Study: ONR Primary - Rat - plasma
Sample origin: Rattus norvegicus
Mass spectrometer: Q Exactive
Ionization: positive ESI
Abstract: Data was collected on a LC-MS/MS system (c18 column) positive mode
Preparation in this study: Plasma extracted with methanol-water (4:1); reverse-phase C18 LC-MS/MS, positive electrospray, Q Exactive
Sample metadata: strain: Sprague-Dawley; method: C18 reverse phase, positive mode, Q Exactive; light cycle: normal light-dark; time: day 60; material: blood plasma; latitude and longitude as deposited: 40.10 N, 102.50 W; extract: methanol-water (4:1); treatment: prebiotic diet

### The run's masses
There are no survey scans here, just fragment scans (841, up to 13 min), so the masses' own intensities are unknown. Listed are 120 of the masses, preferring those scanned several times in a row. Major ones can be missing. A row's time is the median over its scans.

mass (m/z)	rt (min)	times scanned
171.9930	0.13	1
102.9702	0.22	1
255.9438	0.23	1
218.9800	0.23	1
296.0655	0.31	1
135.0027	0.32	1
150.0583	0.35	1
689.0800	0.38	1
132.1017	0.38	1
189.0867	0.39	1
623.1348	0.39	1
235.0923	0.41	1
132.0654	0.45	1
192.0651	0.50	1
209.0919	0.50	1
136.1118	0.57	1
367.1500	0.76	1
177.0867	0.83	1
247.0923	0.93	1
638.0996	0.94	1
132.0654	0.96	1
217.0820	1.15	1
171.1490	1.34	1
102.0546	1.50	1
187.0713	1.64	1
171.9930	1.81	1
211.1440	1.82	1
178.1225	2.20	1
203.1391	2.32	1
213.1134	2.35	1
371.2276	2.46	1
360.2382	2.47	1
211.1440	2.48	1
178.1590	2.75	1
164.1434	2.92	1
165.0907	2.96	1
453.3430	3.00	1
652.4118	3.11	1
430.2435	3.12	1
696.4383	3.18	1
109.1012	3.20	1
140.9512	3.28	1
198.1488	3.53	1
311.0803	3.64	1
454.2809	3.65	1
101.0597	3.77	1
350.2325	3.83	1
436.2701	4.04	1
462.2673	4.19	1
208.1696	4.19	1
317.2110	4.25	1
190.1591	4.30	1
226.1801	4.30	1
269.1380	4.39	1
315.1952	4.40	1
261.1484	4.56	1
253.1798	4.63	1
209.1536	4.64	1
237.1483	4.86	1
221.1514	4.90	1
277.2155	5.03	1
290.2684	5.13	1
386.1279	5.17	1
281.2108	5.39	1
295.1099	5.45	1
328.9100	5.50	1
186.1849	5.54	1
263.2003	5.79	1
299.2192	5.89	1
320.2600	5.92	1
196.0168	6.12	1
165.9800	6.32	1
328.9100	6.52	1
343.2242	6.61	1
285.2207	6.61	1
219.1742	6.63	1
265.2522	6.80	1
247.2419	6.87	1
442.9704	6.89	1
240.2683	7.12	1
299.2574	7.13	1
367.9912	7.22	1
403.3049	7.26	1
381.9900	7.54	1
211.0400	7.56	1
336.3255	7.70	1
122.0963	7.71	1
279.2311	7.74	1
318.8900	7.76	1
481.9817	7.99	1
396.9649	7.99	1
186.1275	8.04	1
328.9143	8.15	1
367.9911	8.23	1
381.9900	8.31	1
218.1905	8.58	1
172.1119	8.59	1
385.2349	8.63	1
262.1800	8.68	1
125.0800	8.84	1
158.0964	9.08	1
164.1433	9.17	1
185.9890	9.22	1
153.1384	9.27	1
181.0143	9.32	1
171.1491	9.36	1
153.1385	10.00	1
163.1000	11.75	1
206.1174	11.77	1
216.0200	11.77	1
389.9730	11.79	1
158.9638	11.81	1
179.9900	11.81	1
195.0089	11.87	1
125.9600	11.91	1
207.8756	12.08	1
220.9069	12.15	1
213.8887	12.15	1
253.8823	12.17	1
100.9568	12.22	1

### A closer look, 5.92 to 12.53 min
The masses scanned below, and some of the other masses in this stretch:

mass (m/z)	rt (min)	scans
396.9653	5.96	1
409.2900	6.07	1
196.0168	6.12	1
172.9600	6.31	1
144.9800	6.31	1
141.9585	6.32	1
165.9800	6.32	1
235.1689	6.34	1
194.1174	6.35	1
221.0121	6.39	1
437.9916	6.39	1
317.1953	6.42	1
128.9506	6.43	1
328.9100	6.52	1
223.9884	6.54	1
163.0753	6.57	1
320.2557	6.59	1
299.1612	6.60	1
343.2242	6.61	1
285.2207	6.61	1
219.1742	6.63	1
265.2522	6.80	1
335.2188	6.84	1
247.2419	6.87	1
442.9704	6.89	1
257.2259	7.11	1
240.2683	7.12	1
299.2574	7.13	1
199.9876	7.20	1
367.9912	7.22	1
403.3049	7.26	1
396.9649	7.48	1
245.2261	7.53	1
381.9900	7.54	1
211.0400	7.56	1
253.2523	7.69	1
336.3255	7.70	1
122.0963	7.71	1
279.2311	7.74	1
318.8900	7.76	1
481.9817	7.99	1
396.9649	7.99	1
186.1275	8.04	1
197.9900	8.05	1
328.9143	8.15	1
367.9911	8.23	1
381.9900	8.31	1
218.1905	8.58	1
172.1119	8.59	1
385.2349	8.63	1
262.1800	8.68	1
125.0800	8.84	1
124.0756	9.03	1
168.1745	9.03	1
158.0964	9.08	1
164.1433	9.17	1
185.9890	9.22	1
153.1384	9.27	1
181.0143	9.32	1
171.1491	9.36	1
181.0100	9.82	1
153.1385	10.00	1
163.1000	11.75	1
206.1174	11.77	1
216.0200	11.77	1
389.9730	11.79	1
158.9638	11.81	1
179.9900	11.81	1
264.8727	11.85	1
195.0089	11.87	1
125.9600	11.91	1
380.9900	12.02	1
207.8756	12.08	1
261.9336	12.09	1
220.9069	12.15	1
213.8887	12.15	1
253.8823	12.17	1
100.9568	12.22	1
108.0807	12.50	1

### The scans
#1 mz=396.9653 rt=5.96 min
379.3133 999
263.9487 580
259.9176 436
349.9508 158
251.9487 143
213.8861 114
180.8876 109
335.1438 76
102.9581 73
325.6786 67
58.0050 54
Reads as inorganic or metal-containing ion. Confidence 0.65.

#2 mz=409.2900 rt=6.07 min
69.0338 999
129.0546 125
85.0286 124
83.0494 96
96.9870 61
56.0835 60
Ranked ion formulas (unconfirmed): C19H41N2O7+, score 0.16. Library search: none.

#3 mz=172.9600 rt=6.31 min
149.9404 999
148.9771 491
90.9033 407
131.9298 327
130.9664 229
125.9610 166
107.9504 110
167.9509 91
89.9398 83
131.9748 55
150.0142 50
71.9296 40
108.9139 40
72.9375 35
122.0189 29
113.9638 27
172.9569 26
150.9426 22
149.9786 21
Reads as inorganic or metal-containing ion. Confidence 0.80.

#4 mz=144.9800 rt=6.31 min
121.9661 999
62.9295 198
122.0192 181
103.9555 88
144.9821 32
Reads as inorganic or metal-containing ion. Confidence 0.80.

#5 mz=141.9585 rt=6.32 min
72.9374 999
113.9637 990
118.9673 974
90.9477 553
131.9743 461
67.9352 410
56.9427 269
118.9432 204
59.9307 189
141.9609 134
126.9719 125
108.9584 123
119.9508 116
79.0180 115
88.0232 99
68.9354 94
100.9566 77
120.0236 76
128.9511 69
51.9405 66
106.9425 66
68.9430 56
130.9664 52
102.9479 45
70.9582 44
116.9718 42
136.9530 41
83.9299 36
Reads as inorganic or metal-containing ion. Confidence 0.80.

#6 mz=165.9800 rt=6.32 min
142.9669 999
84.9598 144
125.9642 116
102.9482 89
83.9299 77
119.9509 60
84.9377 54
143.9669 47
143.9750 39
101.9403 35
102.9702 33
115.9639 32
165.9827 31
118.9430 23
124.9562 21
Reads as inorganic or metal-containing ion. Confidence 0.80.

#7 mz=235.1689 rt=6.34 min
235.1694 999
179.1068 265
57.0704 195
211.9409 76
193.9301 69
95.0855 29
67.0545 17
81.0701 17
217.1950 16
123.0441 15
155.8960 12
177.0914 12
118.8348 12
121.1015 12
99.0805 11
Likely 3,5-Ditert-butyl-4-hydroxybenzaldehyde, CC(C)(C)c1cc(C=O)cc(C(C)(C)C)c1O (C15H22O2, [M+H]+). Confidence 0.84.
Peak assignments:
  235.1694 C15H23O2+ (precursor)
  179.1068 C11H15O2+ (piece *c1cc(C=O)cc(C(C)(C)C)c1O)
  177.0914 C11H13O2+ (piece *c1cc(C=O)cc(C(C)(C)C)c1O)
  123.0441 C7H7O2+
  121.1015 C9H13+
  99.0805 C6H11O+
  95.0855 C7H11+
  81.0701 C6H9+
  67.0545 C5H7+
  57.0704 C4H9+ (piece *C(C)(C)C)
Chance of each structure for C15H22O2 [M+H]+:
  3,5-Ditert-butyl-4-hydroxybenzaldehyde, CC(C)(C)c1cc(C=O)cc(C(C)(C)C)c1O 0.84
  3,5-Di-tert-butylsalicylaldehyde, CC(C)(C)c1cc(C=O)c(O)c(C(C)(C)C)c1 0.06
  not listed 0.10

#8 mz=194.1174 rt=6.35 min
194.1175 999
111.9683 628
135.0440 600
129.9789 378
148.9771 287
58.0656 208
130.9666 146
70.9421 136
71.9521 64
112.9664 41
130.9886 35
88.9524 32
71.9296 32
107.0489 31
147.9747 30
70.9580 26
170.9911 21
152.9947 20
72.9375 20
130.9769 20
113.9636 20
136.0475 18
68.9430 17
Ion formula C11H16NO2+; adduct and structure open.

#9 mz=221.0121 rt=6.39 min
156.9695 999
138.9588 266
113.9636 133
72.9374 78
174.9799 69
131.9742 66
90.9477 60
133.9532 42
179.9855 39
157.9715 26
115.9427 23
Reads as inorganic or metal-containing ion. Confidence 0.80.

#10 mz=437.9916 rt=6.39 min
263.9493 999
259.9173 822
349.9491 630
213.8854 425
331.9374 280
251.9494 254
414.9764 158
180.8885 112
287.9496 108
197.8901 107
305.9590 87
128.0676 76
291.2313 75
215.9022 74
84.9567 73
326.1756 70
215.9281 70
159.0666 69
Reads as inorganic or metal-containing ion. Confidence 0.80.

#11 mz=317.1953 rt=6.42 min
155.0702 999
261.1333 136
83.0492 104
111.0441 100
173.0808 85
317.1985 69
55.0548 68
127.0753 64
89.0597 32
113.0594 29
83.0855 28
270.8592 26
Ion formula probably C16H29O6+. Confidence 0.81.
Peak assignments:
  317.1985 C16H29O6+ (precursor)
  261.1333 C12H21O6+ (loss of C4H8)
  173.0808 C8H13O4+
  155.0702 C8H11O3+
  127.0753 C7H11O2+
  111.0441 C6H7O2+
  83.0492 C5H7O+
  55.0548 C4H7+
Chance of each structure for C16H30O7 [M+H-H2O]+:
  6-[2-[2-(2-butoxyethoxy)ethoxy]ethoxy]-6-oxohexanoic acid, CCCCOCCOCCOCCOC(=O)CCCCC(=O)O 0.18
  CCCCOCCOCCOC(=O)CCCCC(=O)OCCO (in silico) 0.06
  not listed 0.76

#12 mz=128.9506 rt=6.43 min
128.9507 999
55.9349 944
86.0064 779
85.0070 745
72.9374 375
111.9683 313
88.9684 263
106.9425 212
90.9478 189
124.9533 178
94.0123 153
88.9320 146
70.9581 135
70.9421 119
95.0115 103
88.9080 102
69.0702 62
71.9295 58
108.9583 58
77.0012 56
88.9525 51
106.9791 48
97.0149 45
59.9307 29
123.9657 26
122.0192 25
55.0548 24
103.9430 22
Reads as inorganic or metal-containing ion. Confidence 0.80.

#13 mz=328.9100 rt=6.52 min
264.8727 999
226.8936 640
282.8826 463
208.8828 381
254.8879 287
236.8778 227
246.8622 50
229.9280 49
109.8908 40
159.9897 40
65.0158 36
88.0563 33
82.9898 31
Reads as inorganic or metal-containing ion. Confidence 0.80.

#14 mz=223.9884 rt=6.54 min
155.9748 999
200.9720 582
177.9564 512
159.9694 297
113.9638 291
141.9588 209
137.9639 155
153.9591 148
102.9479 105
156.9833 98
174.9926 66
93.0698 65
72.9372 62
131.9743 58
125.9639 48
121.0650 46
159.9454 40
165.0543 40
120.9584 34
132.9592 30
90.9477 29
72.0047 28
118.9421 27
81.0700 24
Reads as inorganic or metal-containing ion. Confidence 0.80.

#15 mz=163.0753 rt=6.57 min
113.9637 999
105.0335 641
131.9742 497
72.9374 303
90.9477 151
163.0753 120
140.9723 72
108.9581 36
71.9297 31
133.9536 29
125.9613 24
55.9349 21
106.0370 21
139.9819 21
Ion formula C10H11O2+; adduct and structure open. Some main peaks are unassigned, so the spectrum may be mixed.

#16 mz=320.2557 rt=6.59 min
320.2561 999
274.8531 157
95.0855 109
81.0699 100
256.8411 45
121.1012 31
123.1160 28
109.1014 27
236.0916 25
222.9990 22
Ion formula C18H35NNaO2+; adduct and structure open. This ion alone may not settle the call. Confidence 0.98.
Peak assignments:
  320.2561 C18H35NNaO2+ (precursor)
  123.1160 C9H15+
  121.1012 C9H13+
  109.1014 C8H13+
  95.0855 C7H11+
  81.0699 C6H9+

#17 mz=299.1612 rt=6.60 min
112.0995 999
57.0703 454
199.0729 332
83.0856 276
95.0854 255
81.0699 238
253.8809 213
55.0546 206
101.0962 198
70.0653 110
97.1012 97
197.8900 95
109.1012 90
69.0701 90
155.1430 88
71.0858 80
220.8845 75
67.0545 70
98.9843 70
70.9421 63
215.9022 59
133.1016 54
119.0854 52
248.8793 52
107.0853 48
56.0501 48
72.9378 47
Formula: undetermined. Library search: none.

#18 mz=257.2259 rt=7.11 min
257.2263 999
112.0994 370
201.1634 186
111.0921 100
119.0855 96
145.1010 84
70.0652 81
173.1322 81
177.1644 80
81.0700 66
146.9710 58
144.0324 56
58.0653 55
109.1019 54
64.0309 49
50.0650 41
Neutral losses: C4H8 to 201.1634. Formula: undetermined. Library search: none.

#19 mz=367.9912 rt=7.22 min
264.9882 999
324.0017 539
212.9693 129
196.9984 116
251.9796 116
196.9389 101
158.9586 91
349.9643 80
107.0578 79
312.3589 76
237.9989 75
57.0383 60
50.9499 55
Likely iron adduct ion: FeC9H14NO11+. Confidence 0.80.

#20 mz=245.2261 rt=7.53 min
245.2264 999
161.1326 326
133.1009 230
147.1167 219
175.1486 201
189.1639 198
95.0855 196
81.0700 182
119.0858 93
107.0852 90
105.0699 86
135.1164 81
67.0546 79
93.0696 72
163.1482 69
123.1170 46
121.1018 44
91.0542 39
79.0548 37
Ion formula C18H29+; adduct and structure open. Confidence 1.00.
Peak assignments:
  245.2264 C18H29+ (precursor)
  189.1639 C14H21+ (loss of C4H8)
  175.1486 C13H19+ (loss of C5H10)
  163.1482 C12H19+ (loss of C6H10)
  161.1326 C12H17+ (loss of C6H12)
  147.1167 C11H15+ (loss of C7H14)
  135.1164 C10H15+
  133.1009 C10H13+
  123.1170 C9H15+
  121.1018 C9H13+
  119.0858 C9H11+
  107.0852 C8H11+
  105.0699 C8H9+
  95.0855 C7H11+
  93.0696 C7H9+
  91.0542 C7H7+
  81.0700 C6H9+
  79.0548 C6H7+
  67.0546 C5H7+

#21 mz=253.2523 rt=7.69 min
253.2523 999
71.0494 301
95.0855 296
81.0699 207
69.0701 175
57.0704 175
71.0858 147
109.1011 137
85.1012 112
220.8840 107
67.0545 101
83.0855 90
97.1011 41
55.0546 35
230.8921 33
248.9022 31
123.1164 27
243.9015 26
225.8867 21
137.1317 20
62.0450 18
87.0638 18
Ion formula C17H33O+; adduct and structure open. Confidence 1.00.
Peak assignments:
  253.2523 C17H33O+ (precursor)
  137.1317 C10H17+
  123.1164 C9H15+
  109.1011 C8H13+
  97.1011 C7H13+
  95.0855 C7H11+
  85.1012 C6H13+
  83.0855 C6H11+
  81.0699 C6H9+
  71.0858 C5H11+
  71.0494 C4H7O+
  69.0701 C5H9+
  67.0545 C5H7+
  57.0704 C4H9+
  55.0546 C4H7+

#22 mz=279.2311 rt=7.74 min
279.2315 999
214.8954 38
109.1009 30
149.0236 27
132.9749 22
Ion formula probably C18H31O2+. A better scan would help confirm this.

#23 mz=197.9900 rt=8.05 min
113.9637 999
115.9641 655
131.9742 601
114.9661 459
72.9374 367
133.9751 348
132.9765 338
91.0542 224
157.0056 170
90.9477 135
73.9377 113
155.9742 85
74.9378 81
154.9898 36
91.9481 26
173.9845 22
Reads as inorganic or metal-containing ion. Confidence 0.80.

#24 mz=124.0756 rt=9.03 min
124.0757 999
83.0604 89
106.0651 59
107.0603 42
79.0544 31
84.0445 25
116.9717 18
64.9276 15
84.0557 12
C7H10NO+; most likely C7H9NO as [M+H]+. No structure assigned.

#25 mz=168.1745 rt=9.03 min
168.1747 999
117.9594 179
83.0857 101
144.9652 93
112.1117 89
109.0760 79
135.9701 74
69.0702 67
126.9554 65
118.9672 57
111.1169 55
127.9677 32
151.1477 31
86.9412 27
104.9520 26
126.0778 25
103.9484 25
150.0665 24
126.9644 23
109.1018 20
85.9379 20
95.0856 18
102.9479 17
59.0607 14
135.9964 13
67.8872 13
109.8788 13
Ion formula C11H22N+; adduct and structure open.

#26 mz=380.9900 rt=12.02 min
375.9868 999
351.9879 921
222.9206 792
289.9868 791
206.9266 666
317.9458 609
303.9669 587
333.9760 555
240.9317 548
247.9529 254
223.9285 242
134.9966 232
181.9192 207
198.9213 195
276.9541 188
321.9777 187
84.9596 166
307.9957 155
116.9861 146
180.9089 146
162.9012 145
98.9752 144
Reads as inorganic or metal-containing ion. Confidence 0.80.

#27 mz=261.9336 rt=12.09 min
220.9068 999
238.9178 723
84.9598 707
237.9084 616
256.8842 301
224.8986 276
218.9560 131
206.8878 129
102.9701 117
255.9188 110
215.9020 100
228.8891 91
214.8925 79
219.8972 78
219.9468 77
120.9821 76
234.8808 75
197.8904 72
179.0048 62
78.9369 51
Reads as inorganic or metal-containing ion. Confidence 0.80.

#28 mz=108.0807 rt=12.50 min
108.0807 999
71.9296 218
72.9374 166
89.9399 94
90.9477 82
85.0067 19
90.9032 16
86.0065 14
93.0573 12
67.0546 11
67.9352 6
Ion formula probably C7H10N+.

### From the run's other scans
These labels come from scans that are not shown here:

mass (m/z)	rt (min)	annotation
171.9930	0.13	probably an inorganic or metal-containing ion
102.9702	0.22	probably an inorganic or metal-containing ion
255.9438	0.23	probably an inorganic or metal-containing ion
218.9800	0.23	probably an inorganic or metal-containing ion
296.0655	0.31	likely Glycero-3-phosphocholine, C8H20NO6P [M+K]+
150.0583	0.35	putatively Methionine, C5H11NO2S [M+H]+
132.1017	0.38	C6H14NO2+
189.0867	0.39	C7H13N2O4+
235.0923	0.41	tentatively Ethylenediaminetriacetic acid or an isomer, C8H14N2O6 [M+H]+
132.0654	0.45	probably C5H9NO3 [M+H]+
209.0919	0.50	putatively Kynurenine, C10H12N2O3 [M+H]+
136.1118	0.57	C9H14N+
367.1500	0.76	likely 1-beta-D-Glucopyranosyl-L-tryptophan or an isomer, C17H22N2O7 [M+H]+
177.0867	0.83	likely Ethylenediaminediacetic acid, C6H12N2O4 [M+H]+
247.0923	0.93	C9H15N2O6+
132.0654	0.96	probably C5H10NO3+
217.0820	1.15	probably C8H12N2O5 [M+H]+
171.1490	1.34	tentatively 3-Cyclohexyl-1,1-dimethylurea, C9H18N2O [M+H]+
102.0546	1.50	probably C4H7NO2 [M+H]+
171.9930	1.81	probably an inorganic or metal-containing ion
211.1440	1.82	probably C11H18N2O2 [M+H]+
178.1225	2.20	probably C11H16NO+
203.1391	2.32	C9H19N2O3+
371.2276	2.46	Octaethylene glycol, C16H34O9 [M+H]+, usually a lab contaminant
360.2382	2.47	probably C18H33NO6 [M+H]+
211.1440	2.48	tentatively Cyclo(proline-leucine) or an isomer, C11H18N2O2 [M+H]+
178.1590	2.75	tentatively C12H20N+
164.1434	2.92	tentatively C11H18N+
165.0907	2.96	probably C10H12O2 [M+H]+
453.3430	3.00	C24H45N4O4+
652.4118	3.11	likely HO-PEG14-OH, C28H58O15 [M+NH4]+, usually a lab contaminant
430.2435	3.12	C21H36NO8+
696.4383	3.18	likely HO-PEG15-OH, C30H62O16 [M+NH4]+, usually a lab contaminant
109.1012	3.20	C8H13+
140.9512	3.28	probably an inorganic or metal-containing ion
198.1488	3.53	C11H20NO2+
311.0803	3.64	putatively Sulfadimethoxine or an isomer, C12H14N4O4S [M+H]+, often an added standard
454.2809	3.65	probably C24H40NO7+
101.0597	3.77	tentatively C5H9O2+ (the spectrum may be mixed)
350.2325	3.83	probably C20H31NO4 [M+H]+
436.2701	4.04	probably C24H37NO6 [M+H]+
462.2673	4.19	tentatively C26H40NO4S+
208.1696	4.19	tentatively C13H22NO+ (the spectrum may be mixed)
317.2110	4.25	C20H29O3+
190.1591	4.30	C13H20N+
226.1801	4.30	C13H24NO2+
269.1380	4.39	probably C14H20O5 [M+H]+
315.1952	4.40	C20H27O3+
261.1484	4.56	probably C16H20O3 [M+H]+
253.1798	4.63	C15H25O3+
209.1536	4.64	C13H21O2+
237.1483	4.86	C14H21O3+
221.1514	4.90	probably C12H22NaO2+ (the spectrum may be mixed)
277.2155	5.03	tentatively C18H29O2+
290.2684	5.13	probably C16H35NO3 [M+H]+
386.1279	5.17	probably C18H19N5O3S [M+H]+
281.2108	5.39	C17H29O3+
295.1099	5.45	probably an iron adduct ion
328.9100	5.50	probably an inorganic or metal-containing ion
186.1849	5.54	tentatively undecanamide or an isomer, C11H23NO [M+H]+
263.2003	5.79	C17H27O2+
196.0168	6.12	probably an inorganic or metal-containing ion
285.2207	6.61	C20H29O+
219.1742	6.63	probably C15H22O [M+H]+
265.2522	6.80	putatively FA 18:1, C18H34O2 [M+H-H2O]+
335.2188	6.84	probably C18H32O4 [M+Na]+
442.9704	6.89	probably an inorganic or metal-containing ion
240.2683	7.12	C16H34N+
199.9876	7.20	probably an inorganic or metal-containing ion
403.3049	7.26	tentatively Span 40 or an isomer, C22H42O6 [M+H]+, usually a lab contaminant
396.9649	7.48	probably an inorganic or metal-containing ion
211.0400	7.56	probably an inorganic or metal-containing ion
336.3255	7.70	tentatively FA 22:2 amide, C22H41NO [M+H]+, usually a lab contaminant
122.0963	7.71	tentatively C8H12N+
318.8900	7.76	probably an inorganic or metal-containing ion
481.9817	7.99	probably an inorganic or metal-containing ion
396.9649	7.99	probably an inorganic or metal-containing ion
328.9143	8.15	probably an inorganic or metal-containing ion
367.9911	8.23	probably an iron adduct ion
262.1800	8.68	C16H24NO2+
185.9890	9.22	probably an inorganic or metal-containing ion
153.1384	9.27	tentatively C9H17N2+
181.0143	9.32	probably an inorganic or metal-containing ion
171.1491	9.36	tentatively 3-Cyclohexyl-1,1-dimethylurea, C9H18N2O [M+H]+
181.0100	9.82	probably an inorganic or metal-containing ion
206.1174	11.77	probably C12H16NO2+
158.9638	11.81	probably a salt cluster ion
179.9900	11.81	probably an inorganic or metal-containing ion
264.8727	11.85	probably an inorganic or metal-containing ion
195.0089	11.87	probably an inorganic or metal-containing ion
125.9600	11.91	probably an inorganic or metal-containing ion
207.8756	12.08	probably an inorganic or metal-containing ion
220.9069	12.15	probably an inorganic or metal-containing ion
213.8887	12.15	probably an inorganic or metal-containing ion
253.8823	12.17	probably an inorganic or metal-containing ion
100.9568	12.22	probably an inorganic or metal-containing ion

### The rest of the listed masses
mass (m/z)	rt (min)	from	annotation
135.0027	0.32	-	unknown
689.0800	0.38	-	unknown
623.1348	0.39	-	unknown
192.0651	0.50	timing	probably [M+H-NH3]+ of the molecule that gives 209.0919 (putatively Kynurenine)
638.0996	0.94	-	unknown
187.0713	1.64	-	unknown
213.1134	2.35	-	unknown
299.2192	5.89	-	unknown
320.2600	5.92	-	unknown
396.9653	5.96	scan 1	probably an inorganic or metal-containing ion
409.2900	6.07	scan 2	unknown
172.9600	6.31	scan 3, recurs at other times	probably an inorganic or metal-containing ion (perhaps background, or a peak's tail)
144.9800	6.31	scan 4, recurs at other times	probably an inorganic or metal-containing ion (perhaps background, or a peak's tail)
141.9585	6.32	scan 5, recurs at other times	probably an inorganic or metal-containing ion (perhaps background, or a peak's tail)
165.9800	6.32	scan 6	probably an inorganic or metal-containing ion
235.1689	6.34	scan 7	likely 3,5-Ditert-butyl-4-hydroxybenzaldehyde, C15H22O2 [M+H]+, usually a lab contaminant
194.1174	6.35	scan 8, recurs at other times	probably C11H16NO2+ (perhaps background, or a peak's tail)
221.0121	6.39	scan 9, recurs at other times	probably an inorganic or metal-containing ion (perhaps background, or a peak's tail)
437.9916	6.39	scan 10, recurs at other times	probably an inorganic or metal-containing ion (perhaps background, or a peak's tail)
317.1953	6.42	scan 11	tentatively C16H29O6+
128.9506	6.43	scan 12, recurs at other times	probably an inorganic or metal-containing ion (perhaps background, or a peak's tail)
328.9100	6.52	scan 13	probably an inorganic or metal-containing ion
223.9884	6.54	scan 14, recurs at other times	probably an inorganic or metal-containing ion (perhaps background, or a peak's tail)
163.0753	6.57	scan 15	probably C10H11O2+ (the spectrum may be mixed)
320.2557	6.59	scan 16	probably C18H35NNaO2+
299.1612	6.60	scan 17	unknown
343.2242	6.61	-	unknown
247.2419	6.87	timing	probably [M+H-2H2O]+ of the molecule that gives 265.2522 (putatively FA 18:1)
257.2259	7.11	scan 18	unknown
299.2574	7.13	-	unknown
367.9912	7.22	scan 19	probably an iron adduct ion
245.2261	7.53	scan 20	C18H29+
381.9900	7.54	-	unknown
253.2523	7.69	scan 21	C17H33O+
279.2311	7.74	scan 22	tentatively C18H31O2+
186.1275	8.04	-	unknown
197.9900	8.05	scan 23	probably an inorganic or metal-containing ion
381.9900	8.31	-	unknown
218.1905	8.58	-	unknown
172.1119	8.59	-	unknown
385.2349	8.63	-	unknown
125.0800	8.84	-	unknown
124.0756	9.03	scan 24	probably C7H9NO [M+H]+
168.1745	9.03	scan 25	probably C11H22N+
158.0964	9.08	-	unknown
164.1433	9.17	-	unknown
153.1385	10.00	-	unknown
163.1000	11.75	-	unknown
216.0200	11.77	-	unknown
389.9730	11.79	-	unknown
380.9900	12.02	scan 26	probably an inorganic or metal-containing ion
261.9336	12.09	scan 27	probably an inorganic or metal-containing ion
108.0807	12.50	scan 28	tentatively C7H10N+

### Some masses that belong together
- At 0.50 min, 2 masses probably come from one molecule, putatively Kynurenine (C10H12N2O3): 209.0919 [M+H]+ and 192.0651 [M+H-NH3]+.
- At 6.80 min, 2 masses probably come from one molecule, putatively FA 18:1 (C18H34O2): 265.2522 [M+H-H2O]+ and 247.2419 [M+H-2H2O]+.